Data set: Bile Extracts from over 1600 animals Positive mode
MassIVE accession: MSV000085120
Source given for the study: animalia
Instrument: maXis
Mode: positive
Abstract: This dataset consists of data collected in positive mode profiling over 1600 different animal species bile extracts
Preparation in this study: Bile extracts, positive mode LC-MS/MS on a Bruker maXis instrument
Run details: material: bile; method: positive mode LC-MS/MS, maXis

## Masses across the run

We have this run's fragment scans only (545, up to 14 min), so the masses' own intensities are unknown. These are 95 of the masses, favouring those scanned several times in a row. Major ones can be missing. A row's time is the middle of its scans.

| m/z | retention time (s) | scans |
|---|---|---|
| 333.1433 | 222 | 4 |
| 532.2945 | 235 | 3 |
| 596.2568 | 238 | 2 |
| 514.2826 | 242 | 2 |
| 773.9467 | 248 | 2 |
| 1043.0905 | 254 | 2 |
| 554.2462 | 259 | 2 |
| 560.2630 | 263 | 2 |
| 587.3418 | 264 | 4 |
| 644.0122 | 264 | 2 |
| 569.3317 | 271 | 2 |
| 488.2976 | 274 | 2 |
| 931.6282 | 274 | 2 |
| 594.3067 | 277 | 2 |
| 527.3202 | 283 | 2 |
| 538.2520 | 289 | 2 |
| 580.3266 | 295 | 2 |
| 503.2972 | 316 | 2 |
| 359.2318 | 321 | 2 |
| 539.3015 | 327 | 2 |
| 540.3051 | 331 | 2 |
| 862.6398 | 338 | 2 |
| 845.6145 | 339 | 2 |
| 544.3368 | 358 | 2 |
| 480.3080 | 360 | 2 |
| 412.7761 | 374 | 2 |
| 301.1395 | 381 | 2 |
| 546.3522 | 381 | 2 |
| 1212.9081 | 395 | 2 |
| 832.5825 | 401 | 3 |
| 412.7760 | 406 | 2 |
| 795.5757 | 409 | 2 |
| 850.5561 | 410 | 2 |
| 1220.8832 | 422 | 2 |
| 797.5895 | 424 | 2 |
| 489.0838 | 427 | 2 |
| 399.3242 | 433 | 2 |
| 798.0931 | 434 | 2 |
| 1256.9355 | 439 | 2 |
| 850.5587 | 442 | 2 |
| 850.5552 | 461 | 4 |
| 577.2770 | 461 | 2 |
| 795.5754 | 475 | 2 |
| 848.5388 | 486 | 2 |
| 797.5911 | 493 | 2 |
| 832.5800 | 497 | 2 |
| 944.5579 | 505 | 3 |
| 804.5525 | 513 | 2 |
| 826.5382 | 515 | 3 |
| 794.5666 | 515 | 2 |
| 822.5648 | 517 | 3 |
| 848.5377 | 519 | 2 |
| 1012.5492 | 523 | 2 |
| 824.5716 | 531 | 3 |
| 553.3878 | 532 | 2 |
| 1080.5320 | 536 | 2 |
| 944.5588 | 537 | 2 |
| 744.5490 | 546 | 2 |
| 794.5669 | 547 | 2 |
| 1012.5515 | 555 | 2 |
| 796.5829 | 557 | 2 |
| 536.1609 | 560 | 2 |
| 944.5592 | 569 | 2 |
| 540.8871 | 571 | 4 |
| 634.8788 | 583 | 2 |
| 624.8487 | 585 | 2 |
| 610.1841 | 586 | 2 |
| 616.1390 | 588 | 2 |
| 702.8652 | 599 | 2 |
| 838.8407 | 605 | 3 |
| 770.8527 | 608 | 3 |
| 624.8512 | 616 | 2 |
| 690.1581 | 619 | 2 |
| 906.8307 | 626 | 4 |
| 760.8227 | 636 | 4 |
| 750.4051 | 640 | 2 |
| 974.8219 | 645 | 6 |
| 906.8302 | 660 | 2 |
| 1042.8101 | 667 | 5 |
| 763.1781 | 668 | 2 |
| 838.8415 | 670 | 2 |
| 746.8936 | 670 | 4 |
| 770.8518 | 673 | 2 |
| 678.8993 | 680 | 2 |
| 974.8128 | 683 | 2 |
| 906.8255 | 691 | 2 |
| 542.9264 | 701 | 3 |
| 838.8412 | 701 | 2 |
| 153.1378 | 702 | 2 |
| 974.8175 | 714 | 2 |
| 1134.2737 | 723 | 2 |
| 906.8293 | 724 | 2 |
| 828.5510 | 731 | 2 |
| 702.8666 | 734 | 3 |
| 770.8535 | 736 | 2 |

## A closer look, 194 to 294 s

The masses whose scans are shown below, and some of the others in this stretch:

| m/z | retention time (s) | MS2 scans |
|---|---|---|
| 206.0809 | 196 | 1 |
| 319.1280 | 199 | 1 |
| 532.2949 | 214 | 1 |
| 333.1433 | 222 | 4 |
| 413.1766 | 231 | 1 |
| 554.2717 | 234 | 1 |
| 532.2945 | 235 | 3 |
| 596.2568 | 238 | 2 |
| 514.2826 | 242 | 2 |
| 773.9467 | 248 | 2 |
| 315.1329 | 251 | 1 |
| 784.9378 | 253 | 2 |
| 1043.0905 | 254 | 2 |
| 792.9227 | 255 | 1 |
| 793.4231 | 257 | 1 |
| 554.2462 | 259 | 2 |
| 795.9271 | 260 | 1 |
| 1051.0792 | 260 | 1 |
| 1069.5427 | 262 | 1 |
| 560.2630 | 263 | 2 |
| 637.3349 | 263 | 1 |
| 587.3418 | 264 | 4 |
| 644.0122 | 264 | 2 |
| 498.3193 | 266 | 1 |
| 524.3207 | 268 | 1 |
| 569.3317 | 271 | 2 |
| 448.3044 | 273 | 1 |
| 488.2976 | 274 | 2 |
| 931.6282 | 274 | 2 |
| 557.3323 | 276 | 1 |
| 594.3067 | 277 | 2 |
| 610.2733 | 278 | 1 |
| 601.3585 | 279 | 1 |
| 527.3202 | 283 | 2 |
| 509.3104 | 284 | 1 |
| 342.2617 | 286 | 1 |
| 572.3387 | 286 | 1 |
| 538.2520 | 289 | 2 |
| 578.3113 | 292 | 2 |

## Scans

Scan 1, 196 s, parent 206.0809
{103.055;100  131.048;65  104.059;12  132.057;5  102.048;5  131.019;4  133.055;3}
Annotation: The ion is C11H12NO3+. Class: Cinnamic acids and derivatives.
Peaks:
  131.048 = C9H7O+ loss of C2H5NO2
  103.055 = C8H7+ loss of C3H5NO3

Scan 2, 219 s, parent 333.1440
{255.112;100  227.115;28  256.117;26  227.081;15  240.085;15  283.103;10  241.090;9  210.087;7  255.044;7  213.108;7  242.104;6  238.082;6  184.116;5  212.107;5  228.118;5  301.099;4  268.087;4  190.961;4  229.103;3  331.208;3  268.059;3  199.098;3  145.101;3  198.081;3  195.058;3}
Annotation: C17H21N2O5+; most likely C17H20N2O5 as [M+H]+. No structure assigned.
Peaks:
  255.112 = C15H15N2O2+ loss of C2H6O3
  240.085 = C11H14NO5+ loss of C6H7N
  227.081 = C13H11N2O2+ loss of C4H10O3
  212.107 = C14H14NO+ loss of C3H7NO4

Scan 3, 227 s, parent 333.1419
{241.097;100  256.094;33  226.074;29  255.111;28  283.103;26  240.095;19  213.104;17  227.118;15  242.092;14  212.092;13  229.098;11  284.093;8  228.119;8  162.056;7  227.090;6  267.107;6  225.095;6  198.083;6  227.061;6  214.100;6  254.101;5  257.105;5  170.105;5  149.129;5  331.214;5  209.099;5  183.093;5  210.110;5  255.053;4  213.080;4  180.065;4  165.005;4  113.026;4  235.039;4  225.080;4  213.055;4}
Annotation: Tentative composition C17H21N2O5+. This ion alone may not settle the call.
Peaks:
  284.093 = C16H14NO4+
  256.094 = C15H14NO3+ loss of C2H7NO2
  255.111 = C15H15N2O2+ loss of C2H6O3
  254.101 = C12H16NO5+ loss of C5H5N
  241.097 = C14H13N2O2+ loss of C3H8O3
  229.098 = C13H13N2O2+ loss of C4H8O3
  227.118 = C14H15N2O+ loss of C3H6O4
  227.090 = C11H15O5+ loss of C6H6N2
  213.104 = C13H13N2O+ loss of C4H8O4
  212.092 = C10H14NO4+ loss of C7H7NO
  210.110 = C11H16NO3+ loss of C6H5NO2
  183.093 = C12H11N2+ loss of C5H10O5
  180.065 = C9H10NO3+ loss of C8H11NO2
  162.056 = C9H8NO2+ loss of C8H13NO3

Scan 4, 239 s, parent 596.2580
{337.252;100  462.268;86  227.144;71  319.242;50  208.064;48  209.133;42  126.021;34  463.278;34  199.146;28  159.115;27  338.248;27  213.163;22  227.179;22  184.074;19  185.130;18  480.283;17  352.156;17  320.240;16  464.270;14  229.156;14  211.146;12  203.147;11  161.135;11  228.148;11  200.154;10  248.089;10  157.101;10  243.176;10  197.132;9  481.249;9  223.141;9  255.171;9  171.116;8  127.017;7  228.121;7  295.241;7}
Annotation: [M+H]+ of C26H45NO10S2; a weak lead is 3-Sulfocholyltaurine, CC(CCC(=O)NCCS(=O)(=O)O)C1CCC2C3C(O)CC4CC(OS(=O)(=O)O)CCC4(C)C3CC(O)C12C or something close to it.
Candidates for C26H45NO10S2 [M+H]+, with the chance of each:
  3-Sulfocholyltaurine, CC(CCC(=O)NCCS(=O)(=O)O)C1CCC2C3C(O)CC4CC(OS(=O)(=O)O)CCC4(C)C3CC(O)C12C 40%
  CC(CCC(=O)NCCS(=O)(=O)O)C1CCC2C3C(OS(=O)(=O)O)CC4CC(O)CCC4(C)C3CC(O)C12C 13%
  CC(CCC(=O)NCCS(=O)(=O)O)C1CCC2C3C(OS(=O)(=O)O)C(O)C4CC(O)CCC4(C)C3CCC12C 6%
  other 41%
Peaks:
  337.252 = C24H33O+
  295.241 = C22H31+
  255.171 = C18H23O+
  229.156 = C16H21O+
  228.121 = C11H18NO4+
  227.179 = C17H23+
  213.163 = C16H21+
  211.146 = C16H19+
  209.133 = C16H17+
  208.064 = C7H14NO4S+
  203.147 = C11H23OS+
  199.146 = C15H19+
  197.132 = C15H17+
  171.116 = C13H15+
  161.135 = C9H21S+
  159.115 = C12H15+
  157.101 = C12H13+
  126.021 = C2H8NO3S+

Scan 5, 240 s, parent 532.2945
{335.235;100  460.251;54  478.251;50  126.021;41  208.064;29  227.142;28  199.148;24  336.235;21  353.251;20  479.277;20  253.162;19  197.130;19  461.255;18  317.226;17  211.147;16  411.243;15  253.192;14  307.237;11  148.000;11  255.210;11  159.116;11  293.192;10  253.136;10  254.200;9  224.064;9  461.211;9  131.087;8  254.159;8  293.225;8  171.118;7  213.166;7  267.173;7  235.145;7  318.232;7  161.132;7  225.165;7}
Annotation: C26H46NO8S+; most likely C26H45NO8S as [M+H]+. No structure assigned. Class: Steroids and steroid derivatives. A better scan would help confirm this.
Candidates for C26H45NO8S [M+H]+, with the chance of each:
  CC(CC(O)C(=O)NCCS(=O)(=O)O)C1CC(O)C2C3C(O)CC4CC(O)CCC4(C)C3CCC12C 8%
  CC(CC(O)C(=O)NCCS(=O)(=O)O)C1CCC2C3C(O)C(O)C4CC(O)CCC4(C)C3CCC12C (in silico) 7%
  other 85%
Peaks:
  478.251 = C22H40NO8S+ loss of C4H6
  460.251 = C26H38NO4S+
  335.235 = C24H31O+
  267.173 = C19H23O+
  255.210 = C19H27+
  253.192 = C19H25+
  227.142 = C16H19O+
  213.166 = C13H25S+
  211.147 = C16H19+
  208.064 = C7H14NO4S+
  199.148 = C15H19+
  171.118 = C13H15+
  161.132 = C12H17+
  159.116 = C12H15+
  131.087 = C7H15S+
  126.021 = C2H8NO3S+

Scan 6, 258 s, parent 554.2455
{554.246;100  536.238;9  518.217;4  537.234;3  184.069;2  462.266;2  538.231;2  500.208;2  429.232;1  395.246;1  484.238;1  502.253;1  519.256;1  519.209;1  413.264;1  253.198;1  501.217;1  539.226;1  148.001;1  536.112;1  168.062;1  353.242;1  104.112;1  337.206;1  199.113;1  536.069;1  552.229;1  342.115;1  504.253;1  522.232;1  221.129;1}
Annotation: Tentative composition C29H36N3O8+. A better scan would help confirm this.
Peaks:
  554.246 = precursor
  536.238 = C29H34N3O7+ loss of H2O
  519.209 = C29H31N2O7+ loss of H2O + NH3
  501.217 = C26H33N2O8+ loss of C3H3N
  484.238 = C27H34NO7+ loss of C2H2N2O
  395.246 = C28H31N2+ loss of CH5NO8
  342.115 = C15H20NO8+
  221.129 = C12H17N2O2+
  199.113 = C14H15O+
  168.062 = C3H10N3O5+

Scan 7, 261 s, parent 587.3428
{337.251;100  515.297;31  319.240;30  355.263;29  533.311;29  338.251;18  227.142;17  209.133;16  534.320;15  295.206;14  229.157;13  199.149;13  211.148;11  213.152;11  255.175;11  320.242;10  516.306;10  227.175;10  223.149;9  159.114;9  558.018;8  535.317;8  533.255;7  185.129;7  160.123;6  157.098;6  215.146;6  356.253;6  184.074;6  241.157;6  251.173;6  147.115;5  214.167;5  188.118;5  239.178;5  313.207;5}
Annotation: Tentative composition C30H51O11+.
Peaks:
  533.311 = C30H45O8+ loss of 3 H2O
  515.297 = C30H43O7+
  319.240 = C24H31+
  295.206 = C21H27O+
  255.175 = C18H23O+
  241.157 = C17H21O+
  239.178 = C18H23+
  229.157 = C16H21O+
  227.142 = C16H19O+
  223.149 = C17H19+
  211.148 = C16H19+
  209.133 = C16H17+
  199.149 = C15H19+
  147.115 = C11H15+

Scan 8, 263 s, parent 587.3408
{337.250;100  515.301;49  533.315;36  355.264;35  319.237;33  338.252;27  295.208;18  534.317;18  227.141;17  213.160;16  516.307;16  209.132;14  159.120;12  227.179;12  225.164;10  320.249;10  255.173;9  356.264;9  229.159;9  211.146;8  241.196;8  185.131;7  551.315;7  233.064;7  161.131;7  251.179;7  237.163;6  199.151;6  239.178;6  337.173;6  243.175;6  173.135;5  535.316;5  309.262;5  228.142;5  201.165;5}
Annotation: Tentative composition C30H51O11+.

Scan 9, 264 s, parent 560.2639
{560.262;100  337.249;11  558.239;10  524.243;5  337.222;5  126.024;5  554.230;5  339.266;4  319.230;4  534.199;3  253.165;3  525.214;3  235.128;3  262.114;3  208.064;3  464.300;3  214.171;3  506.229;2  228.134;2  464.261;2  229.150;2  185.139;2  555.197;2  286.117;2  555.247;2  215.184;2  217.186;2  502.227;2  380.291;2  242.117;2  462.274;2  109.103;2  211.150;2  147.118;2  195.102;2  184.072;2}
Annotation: Precursor loses 2 H2O to 524.243, 3 H2O to 506.229.

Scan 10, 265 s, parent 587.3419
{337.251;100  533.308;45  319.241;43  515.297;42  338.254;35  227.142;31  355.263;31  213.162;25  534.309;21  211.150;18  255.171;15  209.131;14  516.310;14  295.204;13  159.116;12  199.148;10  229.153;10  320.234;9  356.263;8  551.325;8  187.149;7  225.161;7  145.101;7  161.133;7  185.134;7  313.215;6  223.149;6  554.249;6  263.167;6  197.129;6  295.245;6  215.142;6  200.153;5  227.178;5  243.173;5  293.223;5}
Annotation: Tentative composition C30H51O11+. Class: Steroids and steroid derivatives.
Peaks:
  551.325 = C30H47O9+ loss of 2 H2O
  533.308 = C30H45O8+ loss of 3 H2O
  515.297 = C30H43O7+
  319.241 = C24H31+
  313.215 = C21H29O2+
  295.204 = C21H27O+
  243.173 = C17H23O+
  227.178 = C17H23+
  227.142 = C16H19O+
  225.161 = C17H21+
  223.149 = C17H19+
  215.142 = C15H19O+
  213.162 = C16H21+
  211.150 = C16H19+
  209.131 = C16H17+
  199.148 = C15H19+
  187.149 = C14H19+
  185.134 = C14H17+
  161.133 = C12H17+
  159.116 = C12H15+
  145.101 = C11H13+

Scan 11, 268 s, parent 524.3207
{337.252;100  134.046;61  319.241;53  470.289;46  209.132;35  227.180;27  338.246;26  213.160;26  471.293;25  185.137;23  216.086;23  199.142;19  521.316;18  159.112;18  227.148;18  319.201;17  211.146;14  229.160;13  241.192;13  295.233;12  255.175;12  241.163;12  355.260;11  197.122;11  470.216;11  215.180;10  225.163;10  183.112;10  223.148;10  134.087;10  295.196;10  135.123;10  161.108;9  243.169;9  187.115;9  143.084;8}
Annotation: The ion is C28H46NO8+.

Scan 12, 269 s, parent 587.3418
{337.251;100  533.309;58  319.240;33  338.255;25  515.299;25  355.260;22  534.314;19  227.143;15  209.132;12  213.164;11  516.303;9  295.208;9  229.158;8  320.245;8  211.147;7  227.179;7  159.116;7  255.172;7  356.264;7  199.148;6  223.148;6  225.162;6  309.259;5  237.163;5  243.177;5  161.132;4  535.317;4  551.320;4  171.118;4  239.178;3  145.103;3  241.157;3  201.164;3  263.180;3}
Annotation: Tentative composition C30H51O11+.

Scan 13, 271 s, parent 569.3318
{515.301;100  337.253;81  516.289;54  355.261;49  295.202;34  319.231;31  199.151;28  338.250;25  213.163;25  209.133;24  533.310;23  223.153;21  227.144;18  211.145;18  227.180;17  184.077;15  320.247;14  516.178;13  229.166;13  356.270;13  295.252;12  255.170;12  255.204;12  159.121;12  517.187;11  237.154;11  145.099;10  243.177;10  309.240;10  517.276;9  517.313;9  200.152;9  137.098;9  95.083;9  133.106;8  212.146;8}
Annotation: Tentative composition C30H49O10+. Class: Steroids and steroid derivatives.
Candidates for C30H48O10 [M+H]+, with the chance of each:
  CC(CCC(=O)OC1CC(O)C(O)C(C(=O)O)O1)C1CCC2C3C(O)CC4CC(O)CCC4(C)C3CC(O)C12C 20%
  other 80%
Peaks:
  533.310 = C30H45O8+ loss of 2 H2O
  517.276 = C29H41O8+
  515.301 = C30H43O7+ loss of 3 H2O
  355.261 = C24H35O2+
  309.240 = C19H33O3+
  295.202 = C21H27O+
  227.180 = C17H23+
  227.144 = C16H19O+
  223.153 = C10H23O5+
  213.163 = C16H21+
  209.133 = C16H17+
  145.099 = C11H13+
  137.098 = C9H13O+

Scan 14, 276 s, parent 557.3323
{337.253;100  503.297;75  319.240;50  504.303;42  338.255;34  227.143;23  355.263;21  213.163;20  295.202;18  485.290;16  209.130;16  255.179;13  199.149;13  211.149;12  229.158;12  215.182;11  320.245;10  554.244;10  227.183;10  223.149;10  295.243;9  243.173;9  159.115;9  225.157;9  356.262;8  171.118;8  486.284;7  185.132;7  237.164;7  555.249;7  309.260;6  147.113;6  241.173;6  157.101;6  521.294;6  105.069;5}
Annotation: Tentative composition C29H50NO7S+. What was isolated is the M+1 isotope of that ion.

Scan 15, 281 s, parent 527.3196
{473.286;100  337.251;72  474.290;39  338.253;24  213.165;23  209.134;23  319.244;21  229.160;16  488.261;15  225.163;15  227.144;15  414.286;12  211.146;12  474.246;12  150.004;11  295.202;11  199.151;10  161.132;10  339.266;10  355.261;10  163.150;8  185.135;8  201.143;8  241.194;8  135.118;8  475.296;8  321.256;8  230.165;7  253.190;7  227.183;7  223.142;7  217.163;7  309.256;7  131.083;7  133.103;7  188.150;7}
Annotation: Precursor loses 3 H2O to 473.286. By mass alone: 135.118 C10H15+.

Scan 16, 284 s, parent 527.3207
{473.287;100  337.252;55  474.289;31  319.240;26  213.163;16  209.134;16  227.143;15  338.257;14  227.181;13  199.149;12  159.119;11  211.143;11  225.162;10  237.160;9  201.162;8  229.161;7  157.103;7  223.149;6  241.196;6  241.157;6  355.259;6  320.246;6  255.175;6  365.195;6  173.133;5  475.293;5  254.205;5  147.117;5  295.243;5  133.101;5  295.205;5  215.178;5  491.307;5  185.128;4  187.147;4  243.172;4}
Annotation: Tentative composition C28H48NO6S+. What was isolated is the M+1 isotope of that ion.

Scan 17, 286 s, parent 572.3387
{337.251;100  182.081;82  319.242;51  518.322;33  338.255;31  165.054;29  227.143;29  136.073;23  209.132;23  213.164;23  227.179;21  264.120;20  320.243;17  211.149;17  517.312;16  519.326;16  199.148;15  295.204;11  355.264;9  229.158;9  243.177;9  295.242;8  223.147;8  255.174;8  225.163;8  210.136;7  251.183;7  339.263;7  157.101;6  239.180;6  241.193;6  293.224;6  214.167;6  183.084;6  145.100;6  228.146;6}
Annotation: Tentative composition C29H50NO10+. This ion alone may not settle the call.
Peaks:
  295.242 = C22H31+
  295.204 = C21H27O+
  293.224 = C22H29+
  255.174 = C18H23O+
  251.183 = C12H27O5+
  241.193 = C18H25+
  239.180 = C18H23+
  229.158 = C16H21O+
  227.179 = C17H23+
  227.143 = C16H19O+
  225.163 = C17H21+
  223.147 = C17H19+
  213.164 = C16H21+
  211.149 = C16H19+
  209.132 = C16H17+
  199.148 = C15H19+
  182.081 = C9H12NO3+
  165.054 = C9H9O3+
  157.101 = C12H13+
  145.100 = C11H13+

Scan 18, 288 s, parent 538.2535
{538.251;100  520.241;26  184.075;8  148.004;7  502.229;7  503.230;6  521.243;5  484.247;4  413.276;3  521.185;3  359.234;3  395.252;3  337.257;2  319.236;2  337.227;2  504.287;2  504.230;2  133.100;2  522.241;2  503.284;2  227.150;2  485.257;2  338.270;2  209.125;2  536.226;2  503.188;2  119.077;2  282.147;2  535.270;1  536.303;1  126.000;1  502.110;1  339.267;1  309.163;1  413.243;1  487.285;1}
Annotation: Precursor loses H2O to 520.241, 2 H2O to 502.229.

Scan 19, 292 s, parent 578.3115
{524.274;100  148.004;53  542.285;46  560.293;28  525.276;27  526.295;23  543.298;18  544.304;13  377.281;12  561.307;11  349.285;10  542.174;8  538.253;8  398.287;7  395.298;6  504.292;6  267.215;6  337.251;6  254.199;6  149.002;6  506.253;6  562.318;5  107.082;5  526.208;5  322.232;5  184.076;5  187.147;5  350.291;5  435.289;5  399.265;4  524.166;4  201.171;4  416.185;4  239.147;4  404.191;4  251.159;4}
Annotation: C29H49NNaO7S+; most likely C29H49NO7S as [M+Na]+. No structure assigned. Class: Steroids and steroid derivatives.
Candidates for C29H49NO7S [M+Na]+, with the chance of each:
  CC(=CCCC(C)C1CCC2C3C(O)CC4CC(O)CCC4(C)C3CC(O)C12C)C(=O)NCCS(=O)(=O)O (in silico) 14%
  other 86%
Peaks:
  267.215 = C17H31S+
  149.002 = C6H6NaOS+

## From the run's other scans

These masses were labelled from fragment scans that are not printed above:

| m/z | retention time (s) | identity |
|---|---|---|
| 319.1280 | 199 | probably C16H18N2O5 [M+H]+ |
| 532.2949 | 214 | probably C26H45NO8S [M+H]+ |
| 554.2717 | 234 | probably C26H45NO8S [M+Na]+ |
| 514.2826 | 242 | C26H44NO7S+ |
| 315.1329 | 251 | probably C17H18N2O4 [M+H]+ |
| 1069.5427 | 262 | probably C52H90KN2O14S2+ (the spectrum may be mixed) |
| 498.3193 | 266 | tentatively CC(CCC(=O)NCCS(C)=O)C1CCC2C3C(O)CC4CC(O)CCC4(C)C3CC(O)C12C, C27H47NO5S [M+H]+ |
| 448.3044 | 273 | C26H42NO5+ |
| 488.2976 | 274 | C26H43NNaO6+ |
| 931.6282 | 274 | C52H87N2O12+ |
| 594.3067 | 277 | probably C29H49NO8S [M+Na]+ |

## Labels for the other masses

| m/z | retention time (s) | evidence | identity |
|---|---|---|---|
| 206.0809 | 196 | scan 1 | C11H12NO3+ |
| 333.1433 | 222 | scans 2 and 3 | probably C17H20N2O5 [M+H]+ |
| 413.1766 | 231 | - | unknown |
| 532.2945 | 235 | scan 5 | probably C26H45NO8S [M+H]+ |
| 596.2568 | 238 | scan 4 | tentatively 3-Sulfocholyltaurine or an isomer, C26H45NO10S2 [M+H]+ |
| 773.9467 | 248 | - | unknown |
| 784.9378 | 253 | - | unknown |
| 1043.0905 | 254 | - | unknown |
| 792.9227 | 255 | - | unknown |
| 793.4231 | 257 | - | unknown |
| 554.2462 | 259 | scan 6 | tentatively C29H36N3O8+ |
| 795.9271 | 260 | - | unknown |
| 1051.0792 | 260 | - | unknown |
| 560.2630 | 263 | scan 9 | unknown |
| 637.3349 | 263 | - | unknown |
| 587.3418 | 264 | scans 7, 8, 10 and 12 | tentatively C30H51O11+ |
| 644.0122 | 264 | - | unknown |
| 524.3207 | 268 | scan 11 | probably C28H46NO8+ |
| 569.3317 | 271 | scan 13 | tentatively C30H49O10+ |
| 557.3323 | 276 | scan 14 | perhaps an isotope peak of C29H50NO7S+ |
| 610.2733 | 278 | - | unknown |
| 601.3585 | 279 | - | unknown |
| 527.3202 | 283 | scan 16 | perhaps an isotope peak of C28H48NO6S+ |
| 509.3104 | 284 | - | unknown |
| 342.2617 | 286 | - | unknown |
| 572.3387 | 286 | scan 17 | tentatively C29H50NO10+ |
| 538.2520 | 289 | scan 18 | unknown |
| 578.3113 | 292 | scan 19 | probably C29H49NO7S [M+Na]+ |